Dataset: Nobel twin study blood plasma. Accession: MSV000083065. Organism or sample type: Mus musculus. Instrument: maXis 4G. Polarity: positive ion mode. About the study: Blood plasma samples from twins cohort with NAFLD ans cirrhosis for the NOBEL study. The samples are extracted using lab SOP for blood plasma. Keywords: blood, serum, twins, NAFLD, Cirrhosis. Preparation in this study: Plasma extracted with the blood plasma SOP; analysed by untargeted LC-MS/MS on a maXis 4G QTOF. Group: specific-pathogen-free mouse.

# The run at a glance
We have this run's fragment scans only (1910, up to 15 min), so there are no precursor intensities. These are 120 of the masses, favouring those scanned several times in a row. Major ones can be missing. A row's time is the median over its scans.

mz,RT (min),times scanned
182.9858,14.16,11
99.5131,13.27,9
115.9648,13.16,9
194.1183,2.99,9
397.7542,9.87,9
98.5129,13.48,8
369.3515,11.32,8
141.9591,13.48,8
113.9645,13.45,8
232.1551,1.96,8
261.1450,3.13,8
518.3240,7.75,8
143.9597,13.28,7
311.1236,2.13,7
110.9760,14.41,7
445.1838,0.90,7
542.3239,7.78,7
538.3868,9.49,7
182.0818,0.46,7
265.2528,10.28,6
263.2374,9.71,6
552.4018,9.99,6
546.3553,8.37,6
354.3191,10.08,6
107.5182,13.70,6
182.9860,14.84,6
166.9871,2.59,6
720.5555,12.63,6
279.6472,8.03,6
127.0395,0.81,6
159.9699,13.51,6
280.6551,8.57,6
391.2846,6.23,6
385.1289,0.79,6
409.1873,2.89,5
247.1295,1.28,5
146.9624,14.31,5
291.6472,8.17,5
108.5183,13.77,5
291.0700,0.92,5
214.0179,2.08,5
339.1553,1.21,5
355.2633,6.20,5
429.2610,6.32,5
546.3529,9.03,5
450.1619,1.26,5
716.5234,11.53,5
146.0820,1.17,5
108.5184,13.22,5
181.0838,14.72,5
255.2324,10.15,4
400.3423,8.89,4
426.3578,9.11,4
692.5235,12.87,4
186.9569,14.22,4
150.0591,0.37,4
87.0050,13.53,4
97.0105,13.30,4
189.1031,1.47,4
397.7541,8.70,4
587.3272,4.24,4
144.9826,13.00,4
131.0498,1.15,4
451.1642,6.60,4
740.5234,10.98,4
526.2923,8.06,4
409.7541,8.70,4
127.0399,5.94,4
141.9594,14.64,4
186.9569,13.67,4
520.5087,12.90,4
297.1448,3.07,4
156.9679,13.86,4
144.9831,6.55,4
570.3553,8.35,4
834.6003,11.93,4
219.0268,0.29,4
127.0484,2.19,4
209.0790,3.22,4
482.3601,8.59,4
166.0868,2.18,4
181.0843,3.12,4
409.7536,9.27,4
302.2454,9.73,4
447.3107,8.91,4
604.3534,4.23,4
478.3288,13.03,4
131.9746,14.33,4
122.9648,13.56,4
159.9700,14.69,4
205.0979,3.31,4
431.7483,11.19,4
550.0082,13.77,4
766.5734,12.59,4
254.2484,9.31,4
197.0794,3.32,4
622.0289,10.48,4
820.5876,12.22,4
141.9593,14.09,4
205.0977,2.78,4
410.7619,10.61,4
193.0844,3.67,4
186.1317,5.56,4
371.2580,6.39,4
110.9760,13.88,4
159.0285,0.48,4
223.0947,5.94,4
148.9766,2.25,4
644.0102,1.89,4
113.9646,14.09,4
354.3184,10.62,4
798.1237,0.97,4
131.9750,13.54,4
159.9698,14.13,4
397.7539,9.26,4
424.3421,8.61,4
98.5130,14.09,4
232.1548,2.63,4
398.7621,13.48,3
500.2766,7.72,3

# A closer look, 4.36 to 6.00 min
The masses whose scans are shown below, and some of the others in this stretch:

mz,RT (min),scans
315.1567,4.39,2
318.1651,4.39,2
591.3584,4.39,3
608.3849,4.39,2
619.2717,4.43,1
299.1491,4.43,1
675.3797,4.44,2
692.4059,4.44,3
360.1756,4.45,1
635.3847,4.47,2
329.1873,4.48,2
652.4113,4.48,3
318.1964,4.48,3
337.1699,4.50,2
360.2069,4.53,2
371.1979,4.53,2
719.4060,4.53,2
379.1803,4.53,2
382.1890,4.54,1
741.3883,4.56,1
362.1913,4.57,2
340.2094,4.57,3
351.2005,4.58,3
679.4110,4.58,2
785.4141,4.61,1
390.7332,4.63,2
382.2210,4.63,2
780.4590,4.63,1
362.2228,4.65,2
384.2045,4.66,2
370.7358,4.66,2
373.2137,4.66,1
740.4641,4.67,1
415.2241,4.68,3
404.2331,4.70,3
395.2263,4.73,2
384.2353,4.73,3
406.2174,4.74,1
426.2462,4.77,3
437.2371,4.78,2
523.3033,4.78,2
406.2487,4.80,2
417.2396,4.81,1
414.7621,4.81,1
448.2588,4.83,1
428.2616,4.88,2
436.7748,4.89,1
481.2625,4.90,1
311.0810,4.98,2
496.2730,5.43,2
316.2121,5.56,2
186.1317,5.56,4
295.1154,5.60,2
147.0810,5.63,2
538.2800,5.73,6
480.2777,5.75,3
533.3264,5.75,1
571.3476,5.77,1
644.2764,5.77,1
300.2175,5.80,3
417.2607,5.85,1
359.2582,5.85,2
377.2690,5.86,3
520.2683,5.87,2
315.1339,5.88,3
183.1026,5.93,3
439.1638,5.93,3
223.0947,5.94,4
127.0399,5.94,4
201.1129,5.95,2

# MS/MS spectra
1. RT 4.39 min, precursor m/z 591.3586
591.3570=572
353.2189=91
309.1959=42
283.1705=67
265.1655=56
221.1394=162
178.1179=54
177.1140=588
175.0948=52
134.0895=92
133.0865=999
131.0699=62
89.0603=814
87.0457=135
Fragments with one fitting formula: 133.0865 C6H13O3+, 89.0603 C4H9O2+.

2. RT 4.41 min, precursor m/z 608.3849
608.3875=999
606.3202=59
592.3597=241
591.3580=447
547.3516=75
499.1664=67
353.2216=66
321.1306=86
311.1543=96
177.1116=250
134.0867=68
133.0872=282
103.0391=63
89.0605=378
Fragments: 133.0872 C6H13O3+, 89.0605 C4H9O2+. Best ion formula, uncertain: C26H58NO14+.

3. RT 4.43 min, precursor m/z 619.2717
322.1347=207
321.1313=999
The ion is C30H44NaO12+.

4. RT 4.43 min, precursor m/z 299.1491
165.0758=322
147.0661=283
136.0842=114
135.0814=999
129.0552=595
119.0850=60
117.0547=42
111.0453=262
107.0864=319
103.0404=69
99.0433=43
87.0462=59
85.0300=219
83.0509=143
Likely formula C15H22O6 ([M+H]+, ion C15H23O6+).
Ranked candidates for C15H22O6 [M+H]+: Cc1ccc(C2OCC(O)C(C(O)C(O)CO)O2)cc1C: 0.17; Cc1ccc(C2OC(CO)C(O)C(C(O)CO)O2)cc1C: 0.08; Cc1ccc(C2OCC(O)C(C(O)C(O)CO)O2)c(C)c1: 0.06; something else: 0.69

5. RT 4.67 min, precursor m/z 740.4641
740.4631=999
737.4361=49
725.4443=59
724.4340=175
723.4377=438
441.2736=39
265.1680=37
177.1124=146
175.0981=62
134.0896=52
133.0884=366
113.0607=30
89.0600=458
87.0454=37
The ion is C32H70NO17+.

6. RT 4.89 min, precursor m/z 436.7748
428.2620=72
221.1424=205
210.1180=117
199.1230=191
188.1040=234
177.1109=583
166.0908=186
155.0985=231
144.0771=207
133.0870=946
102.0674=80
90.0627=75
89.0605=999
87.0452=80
Fragments with one fitting formula: 144.0771 C5H10N3O2+, 133.0870 C6H13O3+, 89.0605 C4H9O2+.

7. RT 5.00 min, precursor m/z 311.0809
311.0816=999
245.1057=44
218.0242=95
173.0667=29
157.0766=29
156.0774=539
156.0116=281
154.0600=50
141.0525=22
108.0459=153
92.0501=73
C12H14N4O4S, [M+H]+: Sulfadimethoxine or an isomer (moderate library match). c1cc(N)ccc1S(=O)(=O)Nc1cc(OC)nc(OC)n1 The isomer Sulfadoxine (COc1ncnc(NS(=O)(=O)c2ccc(N)cc2)c1OC) fits about as well.

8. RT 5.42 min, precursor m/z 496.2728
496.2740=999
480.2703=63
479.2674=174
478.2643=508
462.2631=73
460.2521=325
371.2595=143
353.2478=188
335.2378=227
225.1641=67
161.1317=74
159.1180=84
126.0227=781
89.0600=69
Level 3: related to the [M+H-H2O]+ ion of taurohyocholic acid, CC(CCC(=O)NCCS(=O)(=O)O)C1CCC2C3C(O)C(O)C4CC(O)CCC4(C)C3CCC12C, with -H2 (-2.0157 Da). That gives C26H42NO6S+. The formula is firmer than the structure.

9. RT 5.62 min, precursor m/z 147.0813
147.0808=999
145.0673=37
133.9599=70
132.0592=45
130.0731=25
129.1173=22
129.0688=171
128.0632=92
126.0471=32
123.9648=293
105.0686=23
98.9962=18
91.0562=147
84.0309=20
Likely formula C10H10O ([M+H]+, ion C10H11O+).

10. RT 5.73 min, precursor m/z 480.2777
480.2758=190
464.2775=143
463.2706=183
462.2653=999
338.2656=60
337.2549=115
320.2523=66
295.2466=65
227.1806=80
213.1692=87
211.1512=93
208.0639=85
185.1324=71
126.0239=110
The ion is C26H42NO5S+.

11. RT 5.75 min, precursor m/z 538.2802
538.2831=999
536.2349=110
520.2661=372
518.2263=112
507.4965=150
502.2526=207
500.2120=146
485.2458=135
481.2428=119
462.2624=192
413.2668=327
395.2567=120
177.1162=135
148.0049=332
The ion is C26H45NNaO7S+.

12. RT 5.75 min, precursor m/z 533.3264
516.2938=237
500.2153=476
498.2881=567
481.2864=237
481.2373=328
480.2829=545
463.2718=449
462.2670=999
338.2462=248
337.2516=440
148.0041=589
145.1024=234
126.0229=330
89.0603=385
Tentatively Taurocholic acid, CC(CCC(=O)NCCS(=O)(=O)O)C1CCC2C3C(O)CC4CC(O)CCC4(C)C3CC(O)C12C or a related isomer (C26H45NO7S, [M+NH4]+).

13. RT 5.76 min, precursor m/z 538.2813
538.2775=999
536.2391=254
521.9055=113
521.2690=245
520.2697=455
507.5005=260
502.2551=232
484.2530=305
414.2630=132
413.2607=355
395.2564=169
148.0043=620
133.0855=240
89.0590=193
Comes out with scan 12, and together they fit one molecule, C26H45NO7S, as [M+NH4]+ there and [M+Na]+ here. Without that clue: Neutral losses: 3 H2O to 484.2530.

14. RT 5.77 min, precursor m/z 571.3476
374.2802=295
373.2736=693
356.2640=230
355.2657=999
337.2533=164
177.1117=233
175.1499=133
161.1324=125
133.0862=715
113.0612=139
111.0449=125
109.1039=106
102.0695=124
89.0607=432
The ion is C30H51O10+.

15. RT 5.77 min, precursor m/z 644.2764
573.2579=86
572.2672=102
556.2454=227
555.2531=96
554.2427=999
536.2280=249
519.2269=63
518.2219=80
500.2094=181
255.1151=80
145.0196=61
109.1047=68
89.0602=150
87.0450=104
Fragments with one fitting formula: 89.0602 C4H9O2+, 87.0450 C4H7O2+.

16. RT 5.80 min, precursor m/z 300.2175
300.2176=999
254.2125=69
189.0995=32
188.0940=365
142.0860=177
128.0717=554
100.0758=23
Best ion formula, uncertain: C16H30NO4+. This scan alone may not settle the call.

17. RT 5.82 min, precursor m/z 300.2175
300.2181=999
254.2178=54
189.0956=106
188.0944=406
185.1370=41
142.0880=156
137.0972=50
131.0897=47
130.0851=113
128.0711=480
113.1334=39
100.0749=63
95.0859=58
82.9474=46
Best ion formula, uncertain: C16H30NO4+.

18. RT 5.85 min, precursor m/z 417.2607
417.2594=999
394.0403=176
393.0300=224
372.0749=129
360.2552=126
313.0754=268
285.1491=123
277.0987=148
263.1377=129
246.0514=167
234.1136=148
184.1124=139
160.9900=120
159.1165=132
Not annotated.

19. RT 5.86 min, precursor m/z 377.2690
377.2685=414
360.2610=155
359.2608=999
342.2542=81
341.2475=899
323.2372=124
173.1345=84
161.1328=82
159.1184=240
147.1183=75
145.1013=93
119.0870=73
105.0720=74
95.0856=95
Assigned ions: 359.2608 C23H35O3+, 341.2475 C23H33O2+. Likely formula C23H36O4 ([M+H]+, ion C23H37O4+). Likely class: Steroids and steroid derivatives.

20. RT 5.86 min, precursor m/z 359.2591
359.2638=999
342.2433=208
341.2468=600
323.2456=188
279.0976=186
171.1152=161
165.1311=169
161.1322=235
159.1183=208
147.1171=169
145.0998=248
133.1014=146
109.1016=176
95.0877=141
Appears at about the same time as scan 19, and the two masses fit one molecule, C23H36O4, as [M+H]+ there and [M+H-H2O]+ here. Without that clue: Fragments with one fitting formula: 147.1171 C11H15+, 133.1014 C10H13+, 109.1016 C8H13+.

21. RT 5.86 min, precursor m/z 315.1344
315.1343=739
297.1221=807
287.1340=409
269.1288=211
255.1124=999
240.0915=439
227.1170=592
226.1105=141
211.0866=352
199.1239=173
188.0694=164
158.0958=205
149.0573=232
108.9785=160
Assigned product ions: 269.1288 C16H17N2O2+, 211.0866 C13H11N2O+, 199.1239 C13H15N2+. Likely formula C17H18N2O4 ([M+H]+, ion C17H19N2O4+).

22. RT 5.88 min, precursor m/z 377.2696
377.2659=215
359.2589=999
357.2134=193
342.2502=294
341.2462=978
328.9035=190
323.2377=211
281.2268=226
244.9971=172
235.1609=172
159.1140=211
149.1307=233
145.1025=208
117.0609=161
Assigned product ions: 359.2589 C23H35O3+, 281.2268 C21H29+. The ion is C23H37O4+. Some main peaks are unassigned, so the spectrum may be mixed.

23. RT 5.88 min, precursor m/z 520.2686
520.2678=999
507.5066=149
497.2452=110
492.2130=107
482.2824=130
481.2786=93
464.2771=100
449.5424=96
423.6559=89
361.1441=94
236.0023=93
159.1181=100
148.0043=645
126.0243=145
Fragments with one fitting formula: 159.1181 C12H15+.

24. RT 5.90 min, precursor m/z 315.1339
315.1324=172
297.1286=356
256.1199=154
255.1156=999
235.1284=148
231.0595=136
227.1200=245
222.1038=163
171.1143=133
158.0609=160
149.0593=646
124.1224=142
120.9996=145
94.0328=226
Best ion formula, uncertain: C17H19N2O4+. Some main peaks are unassigned, so the spectrum may be mixed.

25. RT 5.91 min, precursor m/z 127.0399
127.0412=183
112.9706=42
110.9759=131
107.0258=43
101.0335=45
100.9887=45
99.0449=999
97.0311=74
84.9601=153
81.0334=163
Neutral losses: CO to 99.0449. Fragments with one fitting formula: 99.0449 C5H7O2+.

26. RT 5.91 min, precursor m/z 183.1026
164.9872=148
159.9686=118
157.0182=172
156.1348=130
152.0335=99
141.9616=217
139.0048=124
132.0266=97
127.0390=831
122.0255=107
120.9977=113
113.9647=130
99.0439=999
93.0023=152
Best ion formula, uncertain: C10H15O3+. May be an in-source fragment.

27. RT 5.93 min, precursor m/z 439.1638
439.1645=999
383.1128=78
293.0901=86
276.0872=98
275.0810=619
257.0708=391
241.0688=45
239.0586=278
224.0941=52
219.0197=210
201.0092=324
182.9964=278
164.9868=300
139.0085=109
Ranked ion formulas (unconfirmed): C19H27N4O6S+ 0.14.

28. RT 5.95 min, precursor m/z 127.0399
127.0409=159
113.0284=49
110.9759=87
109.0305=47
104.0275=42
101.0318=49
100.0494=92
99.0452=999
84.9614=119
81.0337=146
Neutral losses: CO to 99.0452, CH2O2 to 81.0337. Fragments with one fitting formula: 81.0337 C5H5O+.

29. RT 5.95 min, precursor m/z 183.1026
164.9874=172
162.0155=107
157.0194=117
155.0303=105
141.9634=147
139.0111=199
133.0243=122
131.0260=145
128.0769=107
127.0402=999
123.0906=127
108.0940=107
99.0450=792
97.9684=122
Neutral losses: C4H8 to 127.0402. Fragments with one fitting formula: 127.0402 C6H7O3+, 99.0450 C5H7O2+.

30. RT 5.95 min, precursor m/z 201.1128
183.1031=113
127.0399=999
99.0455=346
The ion is C10H17O4+. This ion alone may not settle the call.

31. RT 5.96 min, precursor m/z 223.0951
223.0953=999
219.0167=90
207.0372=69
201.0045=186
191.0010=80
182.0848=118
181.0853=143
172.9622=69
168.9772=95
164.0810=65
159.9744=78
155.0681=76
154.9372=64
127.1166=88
Neutral losses: C2H2O to 181.0853.

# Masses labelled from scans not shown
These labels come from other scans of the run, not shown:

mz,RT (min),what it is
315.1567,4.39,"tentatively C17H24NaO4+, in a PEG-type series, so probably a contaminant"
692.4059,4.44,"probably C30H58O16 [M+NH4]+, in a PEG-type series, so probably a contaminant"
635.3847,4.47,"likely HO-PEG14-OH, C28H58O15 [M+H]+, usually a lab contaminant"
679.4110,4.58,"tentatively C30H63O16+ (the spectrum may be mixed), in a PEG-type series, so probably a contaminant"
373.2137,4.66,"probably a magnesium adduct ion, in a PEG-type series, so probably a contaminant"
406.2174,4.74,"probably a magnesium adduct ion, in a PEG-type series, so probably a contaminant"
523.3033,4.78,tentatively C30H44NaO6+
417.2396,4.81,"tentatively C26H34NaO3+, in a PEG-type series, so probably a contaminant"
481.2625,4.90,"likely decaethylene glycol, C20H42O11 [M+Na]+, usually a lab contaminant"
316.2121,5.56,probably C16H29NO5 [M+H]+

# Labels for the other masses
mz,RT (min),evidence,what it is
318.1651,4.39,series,"probably a PEG-type polymer or detergent, one of a series with steps of C2H4O"
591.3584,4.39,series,"probably a PEG-type polymer or detergent, one of a series with steps of C2H4O"
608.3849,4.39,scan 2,"tentatively C26H58NO14+, in a PEG-type series, so probably a contaminant"
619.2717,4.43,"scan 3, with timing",probably [2M+Na]+ of the molecule that gives 299.1491 (C15H22O6)
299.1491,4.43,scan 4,probably C15H22O6 [M+H]+
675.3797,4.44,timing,"probably [M+H]+ of the molecule that gives 692.4059 (C30H58O16), in a PEG-type series, so probably a contaminant"
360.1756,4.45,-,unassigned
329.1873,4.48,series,"probably a PEG-type polymer or detergent, one of a series with steps of C2H4O"
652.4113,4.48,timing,"probably [M+NH4]+ of the molecule that gives 635.3847 (likely HO-PEG14-OH), usually a lab contaminant"
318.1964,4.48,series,"probably a PEG-type polymer or detergent, one of a series with steps of C2H4O"
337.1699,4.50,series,"probably a PEG-type polymer or detergent, one of a series with steps of C2H4O"
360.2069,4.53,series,"probably a PEG-type polymer or detergent, one of a series with steps of C2H4O"
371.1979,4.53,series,"probably a PEG-type polymer or detergent, one of a series with steps of C2H4O"
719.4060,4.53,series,"probably a PEG-type polymer or detergent, one of a series with steps of C2H4O"
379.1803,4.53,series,"probably a PEG-type polymer or detergent, one of a series with steps of C2H4O"
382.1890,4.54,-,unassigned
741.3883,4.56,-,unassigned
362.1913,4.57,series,"probably a PEG-type polymer or detergent, one of a series with steps of C2H4O"
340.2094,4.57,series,"probably a PEG-type polymer or detergent, one of a series with steps of C2H4O"
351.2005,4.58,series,"probably a PEG-type polymer or detergent, one of a series with steps of C2H4O"
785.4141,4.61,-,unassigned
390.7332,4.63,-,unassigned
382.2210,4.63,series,"probably a PEG-type polymer or detergent, one of a series with steps of C2H4O"
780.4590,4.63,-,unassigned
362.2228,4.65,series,"probably a PEG-type polymer or detergent, one of a series with steps of C2H4O"
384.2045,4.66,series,"probably a PEG-type polymer or detergent, one of a series with steps of C2H4O"
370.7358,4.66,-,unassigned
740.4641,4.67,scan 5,"C32H70NO17+, in a PEG-type series, so probably a contaminant"
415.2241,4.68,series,"probably a PEG-type polymer or detergent, one of a series with steps of C2H4O"
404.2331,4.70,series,"probably a PEG-type polymer or detergent, one of a series with steps of C2H4O"
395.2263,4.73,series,"probably a PEG-type polymer or detergent, one of a series with steps of C2H4O"
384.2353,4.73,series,"probably a PEG-type polymer or detergent, one of a series with steps of C2H4O"
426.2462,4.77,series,"probably a PEG-type polymer or detergent, one of a series with steps of C2H4O"
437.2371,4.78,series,"probably a PEG-type polymer or detergent, one of a series with steps of C2H4O"
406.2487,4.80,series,"probably a PEG-type polymer or detergent, one of a series with steps of C2H4O"
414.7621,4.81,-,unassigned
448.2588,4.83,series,"probably a PEG-type polymer or detergent, one of a series with steps of C2H4O"
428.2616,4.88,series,"probably a PEG-type polymer or detergent, one of a series with steps of C2H4O"
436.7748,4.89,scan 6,unassigned
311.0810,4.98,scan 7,"tentatively Sulfadimethoxine or an isomer, C12H14N4O4S [M+H]+, often an added standard"
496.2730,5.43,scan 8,C26H42NO6S+
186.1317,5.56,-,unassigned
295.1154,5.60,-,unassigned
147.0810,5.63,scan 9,probably C10H10O [M+H]+
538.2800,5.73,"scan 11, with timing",probably [M+Na]+ of the molecule that gives 533.3264 (tentatively Taurocholic acid or an isomer)
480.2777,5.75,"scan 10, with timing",probably [M+H-2H2O]+ of the molecule that gives 533.3264 (tentatively Taurocholic acid or an isomer)
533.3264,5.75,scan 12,"tentatively Taurocholic acid or an isomer, C26H45NO7S [M+NH4]+"
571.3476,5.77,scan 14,probably C30H51O10+
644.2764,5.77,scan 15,unassigned
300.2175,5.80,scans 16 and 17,tentatively C16H30NO4+
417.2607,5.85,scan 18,unassigned
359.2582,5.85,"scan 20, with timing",probably [M+H-H2O]+ of the molecule that gives 377.2690 (C23H36O4)
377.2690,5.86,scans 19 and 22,probably C23H36O4 [M+H]+
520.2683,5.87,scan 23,unassigned
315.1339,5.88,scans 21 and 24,probably C17H18N2O4 [M+H]+
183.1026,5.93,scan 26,tentatively C10H15O3+
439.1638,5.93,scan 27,unassigned
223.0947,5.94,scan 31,unassigned
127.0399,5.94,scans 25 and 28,unassigned
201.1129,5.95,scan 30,probably C10H17O4+

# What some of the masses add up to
- At 4.43 min, 2 masses probably come from one molecule, C15H22O6: 299.1491 [M+H]+ and 619.2717 [2M+Na]+.
- At 4.44 min, 2 masses probably come from one molecule, C30H58O16, in a PEG-type series, so probably a contaminant: 692.4059 [M+NH4]+ and 675.3797 [M+H]+.
- At 4.47 min, 2 masses probably come from one molecule, likely HO-PEG14-OH (C28H58O15), usually a lab contaminant: 635.3847 [M+H]+ and 652.4113 [M+NH4]+.
- At 5.75 min, 3 masses probably come from one molecule, tentatively Taurocholic acid or an isomer (C26H45NO7S): 533.3264 [M+NH4]+, 538.2800 [M+Na]+ and 480.2777 [M+H-2H2O]+.
- At 5.86 min, 2 masses probably come from one molecule, C23H36O4: 377.2690 [M+H]+ and 359.2582 [M+H-H2O]+.